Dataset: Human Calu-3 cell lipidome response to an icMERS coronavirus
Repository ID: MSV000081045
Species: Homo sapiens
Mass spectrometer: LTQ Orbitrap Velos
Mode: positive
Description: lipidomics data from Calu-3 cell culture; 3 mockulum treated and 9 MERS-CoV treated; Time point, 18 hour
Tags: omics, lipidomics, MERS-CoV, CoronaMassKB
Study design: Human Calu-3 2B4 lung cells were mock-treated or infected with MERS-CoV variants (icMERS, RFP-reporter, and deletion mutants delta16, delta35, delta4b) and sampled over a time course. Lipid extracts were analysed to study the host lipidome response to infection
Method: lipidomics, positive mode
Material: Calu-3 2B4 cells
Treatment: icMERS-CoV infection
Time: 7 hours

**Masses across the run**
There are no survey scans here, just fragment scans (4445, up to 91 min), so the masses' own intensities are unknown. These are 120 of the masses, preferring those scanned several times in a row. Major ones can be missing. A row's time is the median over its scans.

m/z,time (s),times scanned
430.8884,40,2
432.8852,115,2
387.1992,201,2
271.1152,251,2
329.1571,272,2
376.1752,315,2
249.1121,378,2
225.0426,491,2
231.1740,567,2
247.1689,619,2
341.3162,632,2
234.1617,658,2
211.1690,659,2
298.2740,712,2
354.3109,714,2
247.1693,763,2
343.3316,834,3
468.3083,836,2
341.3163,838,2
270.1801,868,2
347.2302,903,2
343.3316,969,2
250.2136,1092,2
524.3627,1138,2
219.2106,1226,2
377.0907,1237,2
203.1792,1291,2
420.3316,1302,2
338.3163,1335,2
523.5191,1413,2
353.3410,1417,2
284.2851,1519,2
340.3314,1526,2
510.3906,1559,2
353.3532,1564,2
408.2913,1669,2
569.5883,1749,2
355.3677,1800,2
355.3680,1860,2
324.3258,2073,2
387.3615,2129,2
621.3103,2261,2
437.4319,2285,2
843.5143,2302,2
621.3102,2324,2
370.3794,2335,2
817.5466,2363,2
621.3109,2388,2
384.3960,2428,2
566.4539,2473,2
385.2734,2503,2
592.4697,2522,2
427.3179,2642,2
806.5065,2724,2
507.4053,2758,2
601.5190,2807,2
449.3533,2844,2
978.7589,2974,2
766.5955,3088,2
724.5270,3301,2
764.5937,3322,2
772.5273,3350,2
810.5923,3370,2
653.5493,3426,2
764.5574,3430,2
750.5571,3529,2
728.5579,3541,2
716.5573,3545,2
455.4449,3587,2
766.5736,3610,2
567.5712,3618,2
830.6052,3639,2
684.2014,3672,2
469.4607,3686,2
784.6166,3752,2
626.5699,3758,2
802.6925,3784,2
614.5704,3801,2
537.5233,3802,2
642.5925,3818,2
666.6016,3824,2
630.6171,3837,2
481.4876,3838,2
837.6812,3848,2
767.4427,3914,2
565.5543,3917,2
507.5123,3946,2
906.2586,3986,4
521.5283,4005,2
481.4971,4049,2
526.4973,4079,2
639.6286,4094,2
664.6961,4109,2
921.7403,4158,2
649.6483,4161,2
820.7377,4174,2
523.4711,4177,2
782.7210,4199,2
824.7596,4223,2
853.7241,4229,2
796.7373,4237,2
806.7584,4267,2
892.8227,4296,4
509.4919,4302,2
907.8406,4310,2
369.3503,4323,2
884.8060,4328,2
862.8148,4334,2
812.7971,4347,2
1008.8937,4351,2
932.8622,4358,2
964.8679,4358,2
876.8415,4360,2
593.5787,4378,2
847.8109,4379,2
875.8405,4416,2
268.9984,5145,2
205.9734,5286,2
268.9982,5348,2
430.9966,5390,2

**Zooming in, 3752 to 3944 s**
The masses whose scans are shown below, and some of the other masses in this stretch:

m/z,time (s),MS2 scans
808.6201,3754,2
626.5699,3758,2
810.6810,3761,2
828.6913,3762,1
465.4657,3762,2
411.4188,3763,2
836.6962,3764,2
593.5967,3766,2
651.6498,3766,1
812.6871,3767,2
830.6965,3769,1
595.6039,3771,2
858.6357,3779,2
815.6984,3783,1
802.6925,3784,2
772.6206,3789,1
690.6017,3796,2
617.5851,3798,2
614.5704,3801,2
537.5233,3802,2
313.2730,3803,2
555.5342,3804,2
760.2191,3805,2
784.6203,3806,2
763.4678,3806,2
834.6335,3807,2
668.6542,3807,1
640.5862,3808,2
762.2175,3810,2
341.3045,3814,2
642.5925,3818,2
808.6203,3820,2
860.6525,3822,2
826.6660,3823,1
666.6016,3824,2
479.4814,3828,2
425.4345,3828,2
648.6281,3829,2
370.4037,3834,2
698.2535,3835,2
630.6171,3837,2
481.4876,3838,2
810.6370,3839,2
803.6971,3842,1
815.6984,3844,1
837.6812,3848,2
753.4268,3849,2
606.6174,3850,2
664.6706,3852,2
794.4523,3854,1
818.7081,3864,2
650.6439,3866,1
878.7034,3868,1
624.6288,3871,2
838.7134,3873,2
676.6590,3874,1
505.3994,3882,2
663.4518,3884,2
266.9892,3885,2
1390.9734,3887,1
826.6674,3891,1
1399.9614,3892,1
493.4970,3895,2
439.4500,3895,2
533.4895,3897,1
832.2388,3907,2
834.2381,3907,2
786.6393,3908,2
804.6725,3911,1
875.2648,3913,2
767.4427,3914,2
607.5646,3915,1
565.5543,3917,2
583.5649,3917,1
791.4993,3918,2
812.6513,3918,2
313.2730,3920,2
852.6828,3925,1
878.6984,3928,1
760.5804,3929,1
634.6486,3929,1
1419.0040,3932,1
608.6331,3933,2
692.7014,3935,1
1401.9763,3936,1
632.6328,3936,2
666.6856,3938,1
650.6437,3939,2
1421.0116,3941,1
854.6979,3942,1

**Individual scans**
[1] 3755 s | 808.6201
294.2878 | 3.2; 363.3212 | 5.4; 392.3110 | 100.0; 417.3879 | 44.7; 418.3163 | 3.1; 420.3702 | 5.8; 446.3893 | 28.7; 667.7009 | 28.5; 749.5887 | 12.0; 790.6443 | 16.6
Composition C47H87NO7P+; not identified further. This scan alone may not settle the call.

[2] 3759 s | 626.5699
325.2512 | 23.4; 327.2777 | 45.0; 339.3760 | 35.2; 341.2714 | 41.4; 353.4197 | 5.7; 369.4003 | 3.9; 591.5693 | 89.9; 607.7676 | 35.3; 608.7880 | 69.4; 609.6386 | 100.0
Ion formula probably C38H76NO5+. This scan alone may not settle the call.

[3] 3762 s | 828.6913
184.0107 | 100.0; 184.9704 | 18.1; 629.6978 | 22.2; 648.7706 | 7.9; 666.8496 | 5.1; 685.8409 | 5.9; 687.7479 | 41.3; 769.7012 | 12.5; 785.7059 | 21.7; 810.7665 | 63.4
Ion formula probably C48H94NO9+. This scan alone may not settle the call. Some main peaks are unassigned, so the spectrum may be mixed.

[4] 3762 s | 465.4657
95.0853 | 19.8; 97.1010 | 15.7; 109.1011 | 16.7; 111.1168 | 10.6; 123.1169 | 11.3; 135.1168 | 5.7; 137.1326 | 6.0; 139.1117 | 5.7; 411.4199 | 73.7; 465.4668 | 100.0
Ion formula probably C31H61O2+. Another ion of the same compound would help confirm this. Estimated probability 0.60.

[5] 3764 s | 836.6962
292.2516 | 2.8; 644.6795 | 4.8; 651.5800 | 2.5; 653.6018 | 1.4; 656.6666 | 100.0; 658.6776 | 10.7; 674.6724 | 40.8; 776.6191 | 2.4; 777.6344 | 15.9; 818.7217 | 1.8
Composition C50H94NO8+; not identified further. This scan alone may not settle the call.

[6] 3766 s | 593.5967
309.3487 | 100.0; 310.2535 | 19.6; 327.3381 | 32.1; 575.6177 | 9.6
Ion formula probably C38H77N2O2+. This scan alone may not settle the call.

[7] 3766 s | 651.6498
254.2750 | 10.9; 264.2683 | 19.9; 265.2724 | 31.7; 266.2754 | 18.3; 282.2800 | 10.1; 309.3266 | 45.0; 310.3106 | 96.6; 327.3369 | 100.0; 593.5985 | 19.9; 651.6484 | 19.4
Reads as inorganic or metal-containing ion. This scan alone may not settle the call. Estimated probability 0.78.

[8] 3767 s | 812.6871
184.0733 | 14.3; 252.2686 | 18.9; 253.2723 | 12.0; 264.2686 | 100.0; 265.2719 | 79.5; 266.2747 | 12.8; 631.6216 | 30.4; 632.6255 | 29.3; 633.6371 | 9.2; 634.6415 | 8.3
Losses from the precursor: C6H12O6 to 632.6255. Likely the lipid HexCer 42:2;O2 (C48H91NO8, [M+H]+). The selected precursor is its M+2 isotope peak. Estimated probability 0.88.

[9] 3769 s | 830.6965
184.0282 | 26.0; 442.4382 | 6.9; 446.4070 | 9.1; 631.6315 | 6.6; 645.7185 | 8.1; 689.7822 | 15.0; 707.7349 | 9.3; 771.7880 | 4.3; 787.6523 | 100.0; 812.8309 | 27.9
Ion formula probably C48H97NO7P+. This scan alone may not settle the call.

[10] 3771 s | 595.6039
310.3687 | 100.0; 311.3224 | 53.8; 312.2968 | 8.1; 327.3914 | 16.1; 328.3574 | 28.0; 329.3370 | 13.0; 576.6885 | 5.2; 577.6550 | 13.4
Ion formula probably C38H77N2O2+. The selected precursor is its M+2 isotope peak.

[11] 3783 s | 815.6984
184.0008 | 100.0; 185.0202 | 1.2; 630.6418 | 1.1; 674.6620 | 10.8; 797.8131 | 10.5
Likely the lipid SM 42:1;O2 (C47H95N2O6P, [M+H]+). Estimated probability 0.81.

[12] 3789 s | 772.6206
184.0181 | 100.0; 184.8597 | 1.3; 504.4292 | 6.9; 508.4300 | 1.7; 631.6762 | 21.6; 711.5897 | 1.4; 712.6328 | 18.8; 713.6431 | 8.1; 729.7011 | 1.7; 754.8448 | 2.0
Ion formula probably C44H87NO7P+. This scan alone may not settle the call. Some main peaks are unassigned, so the spectrum may be mixed.

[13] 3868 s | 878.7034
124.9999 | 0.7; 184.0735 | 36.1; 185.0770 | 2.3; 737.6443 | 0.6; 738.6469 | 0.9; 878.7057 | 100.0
Level 3: PC O-44:5 | C52H96NO7P | [M+H]+.

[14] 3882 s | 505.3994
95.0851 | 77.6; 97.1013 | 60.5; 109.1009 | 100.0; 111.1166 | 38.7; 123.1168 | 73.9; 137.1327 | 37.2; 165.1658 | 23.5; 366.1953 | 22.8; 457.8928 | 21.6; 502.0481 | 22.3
Ion formula probably C30H53N2O4+. This scan alone may not settle the call. Estimated probability 0.80.

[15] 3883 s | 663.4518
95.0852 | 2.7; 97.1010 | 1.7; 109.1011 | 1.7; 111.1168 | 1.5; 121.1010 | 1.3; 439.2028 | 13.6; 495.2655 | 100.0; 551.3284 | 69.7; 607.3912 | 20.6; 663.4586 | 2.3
Losses from the precursor: C4H8 to 607.3912. Assigned ions: 607.3912 C38H56O4P+, 551.3284 C34H48O4P+, 495.2655 C30H40O4P+, 439.2028 C26H32O4P+. [M+H]+ of C42H63O4P; probably Tris(2,4-di-tert-butylphenyl)phosphate, CC(C)(C)c1ccc(OP(=O)(Oc2ccc(C(C)(C)C)cc2C(C)(C)C)Oc2ccc(C(C)(C)C)cc2C(C)(C)C)c(C(C)(C)C)c1 or a near isomer. Estimated probability 0.75. Likely class: Organic phosphoric acids and derivatives.
Chance of each structure for C42H63O4P [M+H]+: Tris(2,4-di-tert-butylphenyl)phosphate, CC(C)(C)c1ccc(OP(=O)(Oc2ccc(C(C)(C)C)cc2C(C)(C)C)Oc2ccc(C(C)(C)C)cc2C(C)(C)C)c(C(C)(C)C)c1: 0.40; tris(3,5-ditert-butylphenyl) phosphate, CC(C)(C)c1cc(OP(=O)(Oc2cc(C(C)(C)C)cc(C(C)(C)C)c2)Oc2cc(C(C)(C)C)cc(C(C)(C)C)c2)cc(C(C)(C)C)c1: 0.04; something else: 0.56

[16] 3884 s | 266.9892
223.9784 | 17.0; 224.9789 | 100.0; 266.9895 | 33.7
Reads as inorganic or metal-containing ion. Estimated probability 0.80.

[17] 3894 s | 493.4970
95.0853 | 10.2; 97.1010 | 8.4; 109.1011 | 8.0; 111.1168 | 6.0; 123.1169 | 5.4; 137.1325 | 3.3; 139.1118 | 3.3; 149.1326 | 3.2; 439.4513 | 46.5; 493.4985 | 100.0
Ion formula probably C33H65O2+. This scan alone may not settle the call. Estimated probability 0.71.

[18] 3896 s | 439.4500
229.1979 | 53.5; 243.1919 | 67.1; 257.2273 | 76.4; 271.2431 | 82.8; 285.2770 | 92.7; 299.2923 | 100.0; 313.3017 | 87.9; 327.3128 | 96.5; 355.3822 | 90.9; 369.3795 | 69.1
Ion formula probably C29H59O2+. This scan alone may not settle the call. Some main peaks are unassigned, so the spectrum may be mixed.

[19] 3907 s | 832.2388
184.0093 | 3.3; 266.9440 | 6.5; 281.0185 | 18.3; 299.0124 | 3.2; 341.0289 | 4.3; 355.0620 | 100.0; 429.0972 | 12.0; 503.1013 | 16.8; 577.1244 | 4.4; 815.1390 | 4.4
Reads as siloxane background ion. This scan alone may not settle the call. Estimated probability 0.93.

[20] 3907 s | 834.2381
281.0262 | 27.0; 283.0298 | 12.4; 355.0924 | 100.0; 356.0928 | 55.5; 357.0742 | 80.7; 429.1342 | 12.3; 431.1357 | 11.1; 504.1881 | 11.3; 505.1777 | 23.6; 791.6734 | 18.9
Reads as siloxane background ion. This scan alone may not settle the call. Estimated probability 0.93.

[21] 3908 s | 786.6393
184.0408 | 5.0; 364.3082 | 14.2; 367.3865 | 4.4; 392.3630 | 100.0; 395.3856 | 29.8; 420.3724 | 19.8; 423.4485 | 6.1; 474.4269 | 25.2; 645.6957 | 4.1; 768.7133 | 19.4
Composition C45H89NO7P+; not identified further. Estimated probability 0.97. Likely class: Glycerophospholipids. This scan alone may not settle the call.

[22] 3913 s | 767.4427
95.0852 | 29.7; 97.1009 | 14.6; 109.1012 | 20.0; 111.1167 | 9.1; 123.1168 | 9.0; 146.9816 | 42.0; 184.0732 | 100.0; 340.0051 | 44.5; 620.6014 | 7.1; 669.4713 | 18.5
By mass alone: 123.1168 C9H15+, 111.1167 C8H15+, 109.1012 C8H13+, 97.1009 C7H13+, 95.0852 C7H11+.

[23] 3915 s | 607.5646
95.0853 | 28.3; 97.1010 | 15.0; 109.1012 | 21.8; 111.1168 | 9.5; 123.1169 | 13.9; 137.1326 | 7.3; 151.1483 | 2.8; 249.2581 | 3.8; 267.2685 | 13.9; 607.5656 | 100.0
Peaks explained: 109.1012 C8H13+, 95.0853 C7H11+. Composition C39H75O4+; not identified further. Estimated probability 1.00. Likely class: Glycerolipids.

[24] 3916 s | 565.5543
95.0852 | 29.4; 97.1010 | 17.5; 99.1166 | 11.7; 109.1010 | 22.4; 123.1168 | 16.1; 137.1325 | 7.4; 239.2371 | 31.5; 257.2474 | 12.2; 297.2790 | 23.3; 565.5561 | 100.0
Ion formula probably C37H73O3+. Another ion of the same compound would help confirm this. Estimated probability 0.63.

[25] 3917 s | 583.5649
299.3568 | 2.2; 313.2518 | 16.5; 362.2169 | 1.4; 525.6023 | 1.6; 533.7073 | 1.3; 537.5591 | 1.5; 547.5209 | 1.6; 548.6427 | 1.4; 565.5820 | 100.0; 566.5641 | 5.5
Ion formula probably C37H75O4+. This scan alone may not settle the call. Some main peaks are unassigned, so the spectrum may be mixed.

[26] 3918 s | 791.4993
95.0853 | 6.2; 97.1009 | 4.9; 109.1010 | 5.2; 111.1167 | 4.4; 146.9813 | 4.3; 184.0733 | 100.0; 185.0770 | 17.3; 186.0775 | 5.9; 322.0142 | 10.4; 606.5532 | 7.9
By mass alone: 109.1010 C8H13+, 95.0853 C7H11+.

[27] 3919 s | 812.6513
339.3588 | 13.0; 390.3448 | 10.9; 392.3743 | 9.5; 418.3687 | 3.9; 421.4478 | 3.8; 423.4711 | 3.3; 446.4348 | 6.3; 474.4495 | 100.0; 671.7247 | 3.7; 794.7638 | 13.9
Ion C47H91NO7P+, likely [M+H]+ of C47H90NO7P; structure open. Estimated probability 0.92. Likely class: Glycerophospholipids. This scan alone may not settle the call.

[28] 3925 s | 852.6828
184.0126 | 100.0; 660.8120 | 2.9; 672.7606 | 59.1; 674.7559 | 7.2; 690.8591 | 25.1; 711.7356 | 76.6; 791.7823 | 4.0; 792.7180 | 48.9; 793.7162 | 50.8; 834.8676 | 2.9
Ion formula probably C50H95NO7P+. Some main peaks are unassigned, so the spectrum may be mixed.

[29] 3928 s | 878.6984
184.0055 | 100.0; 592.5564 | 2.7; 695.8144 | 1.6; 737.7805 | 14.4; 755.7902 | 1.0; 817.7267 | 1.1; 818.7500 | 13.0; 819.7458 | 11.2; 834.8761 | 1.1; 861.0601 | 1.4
Ion formula probably C52H97NO7P+. This scan alone may not settle the call.

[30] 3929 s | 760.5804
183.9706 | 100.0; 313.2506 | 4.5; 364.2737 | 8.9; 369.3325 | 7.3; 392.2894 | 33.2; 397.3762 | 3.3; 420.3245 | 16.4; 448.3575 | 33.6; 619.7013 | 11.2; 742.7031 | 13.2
Ion formula probably C42H83NO8P+. This scan alone may not settle the call. Some main peaks are unassigned, so the spectrum may be mixed.

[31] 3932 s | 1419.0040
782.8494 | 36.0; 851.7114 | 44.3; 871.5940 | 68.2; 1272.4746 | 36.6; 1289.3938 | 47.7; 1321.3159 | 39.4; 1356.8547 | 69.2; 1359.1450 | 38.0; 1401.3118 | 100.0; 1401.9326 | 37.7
Ion formula probably C77H146NO17P2+. Some main peaks are unassigned, so the spectrum may be mixed.

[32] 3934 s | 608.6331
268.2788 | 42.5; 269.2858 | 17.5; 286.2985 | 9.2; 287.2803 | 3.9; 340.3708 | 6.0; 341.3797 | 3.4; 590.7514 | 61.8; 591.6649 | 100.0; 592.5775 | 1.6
Reads as inorganic or metal-containing ion. Estimated probability 0.80.

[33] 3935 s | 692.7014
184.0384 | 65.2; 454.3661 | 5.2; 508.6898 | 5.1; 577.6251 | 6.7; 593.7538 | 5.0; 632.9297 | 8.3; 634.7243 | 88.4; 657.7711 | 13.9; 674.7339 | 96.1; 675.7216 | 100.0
Reads as inorganic or metal-containing ion. Estimated probability 0.65.

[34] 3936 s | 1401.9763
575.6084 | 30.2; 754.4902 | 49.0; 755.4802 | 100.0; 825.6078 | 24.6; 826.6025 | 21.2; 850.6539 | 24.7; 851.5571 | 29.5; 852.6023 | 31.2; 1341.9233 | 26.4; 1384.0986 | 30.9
Ion formula probably C77H143O17P2+. Another ion of the same compound would help confirm this. Some main peaks are unassigned, so the spectrum may be mixed.

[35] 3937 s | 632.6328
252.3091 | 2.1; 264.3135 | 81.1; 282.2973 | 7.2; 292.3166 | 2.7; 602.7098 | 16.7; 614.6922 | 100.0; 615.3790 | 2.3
Composition C42H82NO2+; not identified further. This scan alone may not settle the call. Some main peaks are unassigned, so the spectrum may be mixed.

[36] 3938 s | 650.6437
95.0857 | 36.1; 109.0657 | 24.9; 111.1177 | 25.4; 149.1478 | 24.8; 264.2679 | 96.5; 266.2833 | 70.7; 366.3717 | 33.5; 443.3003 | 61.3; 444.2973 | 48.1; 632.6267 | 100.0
Assigned product ions: 366.3717 C24H48NO+, 266.2833 C18H36N+, 264.2679 C18H34N+, 95.0857 C7H11+. Composition C42H84NO3+; not identified further.

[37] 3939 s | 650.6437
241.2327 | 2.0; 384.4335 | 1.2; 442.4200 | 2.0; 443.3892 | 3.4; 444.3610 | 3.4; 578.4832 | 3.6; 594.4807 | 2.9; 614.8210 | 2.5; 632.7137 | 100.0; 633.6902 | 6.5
Composition C42H84NO3+; not identified further. This scan alone may not settle the call.

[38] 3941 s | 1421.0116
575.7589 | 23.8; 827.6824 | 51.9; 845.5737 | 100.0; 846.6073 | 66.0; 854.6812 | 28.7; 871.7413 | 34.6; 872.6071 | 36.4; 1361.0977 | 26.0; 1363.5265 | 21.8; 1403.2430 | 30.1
Ion formula probably C77H146NO17P2+. The selected precursor is its M+2 isotope peak.

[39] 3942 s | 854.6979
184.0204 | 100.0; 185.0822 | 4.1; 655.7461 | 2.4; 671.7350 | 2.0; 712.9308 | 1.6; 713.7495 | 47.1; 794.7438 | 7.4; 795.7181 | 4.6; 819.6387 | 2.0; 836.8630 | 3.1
Ion formula probably C50H97NO7P+. This scan alone may not settle the call. Some main peaks are unassigned, so the spectrum may be mixed.

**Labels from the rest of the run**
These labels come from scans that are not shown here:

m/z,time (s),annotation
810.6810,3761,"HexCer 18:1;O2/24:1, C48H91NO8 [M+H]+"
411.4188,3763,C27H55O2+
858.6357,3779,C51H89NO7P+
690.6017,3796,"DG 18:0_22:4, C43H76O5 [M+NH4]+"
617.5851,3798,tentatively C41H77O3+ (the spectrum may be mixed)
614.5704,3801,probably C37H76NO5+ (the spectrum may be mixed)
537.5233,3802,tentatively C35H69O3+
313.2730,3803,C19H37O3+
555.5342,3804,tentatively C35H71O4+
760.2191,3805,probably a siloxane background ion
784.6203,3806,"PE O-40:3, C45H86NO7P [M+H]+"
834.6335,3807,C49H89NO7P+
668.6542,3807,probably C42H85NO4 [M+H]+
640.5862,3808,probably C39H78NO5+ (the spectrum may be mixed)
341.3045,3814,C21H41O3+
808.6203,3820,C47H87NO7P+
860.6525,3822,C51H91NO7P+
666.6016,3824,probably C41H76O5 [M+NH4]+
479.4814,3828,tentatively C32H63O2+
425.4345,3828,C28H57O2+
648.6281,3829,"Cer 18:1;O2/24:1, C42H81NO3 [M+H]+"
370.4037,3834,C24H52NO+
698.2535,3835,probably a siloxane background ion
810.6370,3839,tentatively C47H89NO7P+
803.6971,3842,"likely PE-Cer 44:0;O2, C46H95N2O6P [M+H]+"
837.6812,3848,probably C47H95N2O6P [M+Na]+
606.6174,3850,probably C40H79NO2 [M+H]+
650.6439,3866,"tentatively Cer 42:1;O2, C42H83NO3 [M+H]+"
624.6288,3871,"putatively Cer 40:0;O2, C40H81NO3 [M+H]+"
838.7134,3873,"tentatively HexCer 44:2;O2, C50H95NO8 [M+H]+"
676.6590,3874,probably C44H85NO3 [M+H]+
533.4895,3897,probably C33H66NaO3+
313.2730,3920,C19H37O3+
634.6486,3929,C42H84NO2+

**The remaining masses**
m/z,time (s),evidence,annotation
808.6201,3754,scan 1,probably C47H87NO7P+
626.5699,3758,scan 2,tentatively C38H76NO5+
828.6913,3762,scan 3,tentatively C48H94NO9+ (the spectrum may be mixed)
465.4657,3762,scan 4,tentatively C31H61O2+
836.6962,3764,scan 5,probably C50H94NO8+
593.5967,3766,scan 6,tentatively C38H77N2O2+
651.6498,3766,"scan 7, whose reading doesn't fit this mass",not assigned
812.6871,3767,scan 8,perhaps an isotope peak of C48H92NO8+
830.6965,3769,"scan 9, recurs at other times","tentatively C48H97NO7P+ (perhaps background, or a peak's tail)"
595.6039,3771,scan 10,perhaps an isotope peak of C38H77N2O2+
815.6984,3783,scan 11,"likely SM 42:1;O2, C47H95N2O6P [M+H]+"
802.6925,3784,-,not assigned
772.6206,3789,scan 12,tentatively C44H87NO7P+ (the spectrum may be mixed)
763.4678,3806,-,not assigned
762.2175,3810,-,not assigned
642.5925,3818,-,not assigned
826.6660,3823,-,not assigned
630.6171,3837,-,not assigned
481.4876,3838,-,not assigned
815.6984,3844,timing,probably [M+H]+ of the molecule that gives 837.6812 (C47H95N2O6P)
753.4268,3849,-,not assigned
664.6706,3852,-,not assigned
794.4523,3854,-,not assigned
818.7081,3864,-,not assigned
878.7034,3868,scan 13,"PC O-44:5, C52H96NO7P [M+H]+"
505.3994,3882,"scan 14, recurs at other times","tentatively C30H53N2O4+ (perhaps background, or a peak's tail)"
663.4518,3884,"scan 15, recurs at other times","likely Tris(2,4-di-tert-butylphenyl)phosphate or an isomer, C42H63O4P [M+H]+, usually a lab contaminant (perhaps background, or a peak's tail)"
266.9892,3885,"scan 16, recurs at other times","probably an inorganic or metal-containing ion (perhaps background, or a peak's tail)"
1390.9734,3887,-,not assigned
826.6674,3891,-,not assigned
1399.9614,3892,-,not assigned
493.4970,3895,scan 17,tentatively C33H65O2+
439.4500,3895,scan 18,tentatively C29H59O2+ (the spectrum may be mixed)
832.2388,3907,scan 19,probably a siloxane background ion
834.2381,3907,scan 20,probably a siloxane background ion
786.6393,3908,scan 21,probably C45H89NO7P+
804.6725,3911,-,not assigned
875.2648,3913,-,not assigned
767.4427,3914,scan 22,not assigned
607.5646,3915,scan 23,C39H75O4+
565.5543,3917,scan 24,tentatively C37H73O3+
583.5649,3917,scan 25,tentatively C37H75O4+ (the spectrum may be mixed)
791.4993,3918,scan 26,not assigned
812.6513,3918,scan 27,probably C47H90NO7P [M+H]+
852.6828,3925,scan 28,tentatively C50H95NO7P+ (the spectrum may be mixed)
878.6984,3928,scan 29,tentatively C52H97NO7P+
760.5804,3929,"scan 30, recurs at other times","tentatively C42H83NO8P+ (the spectrum may be mixed) (perhaps background, or a peak's tail)"
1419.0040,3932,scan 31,tentatively C77H146NO17P2+ (the spectrum may be mixed)
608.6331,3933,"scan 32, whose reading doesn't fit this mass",not assigned
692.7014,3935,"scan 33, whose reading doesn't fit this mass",not assigned
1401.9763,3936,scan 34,tentatively C77H143O17P2+ (the spectrum may be mixed)
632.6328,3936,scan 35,probably C42H82NO2+ (the spectrum may be mixed)
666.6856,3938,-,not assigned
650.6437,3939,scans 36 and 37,probably C42H84NO3+
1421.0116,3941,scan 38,perhaps an isotope peak of C77H146NO17P2+
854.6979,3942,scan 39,tentatively C50H97NO7P+ (the spectrum may be mixed)

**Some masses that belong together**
- At 3848 s, 2 masses probably come from one molecule, C47H95N2O6P: 837.6812 [M+Na]+ and 815.6984 [M+H]+.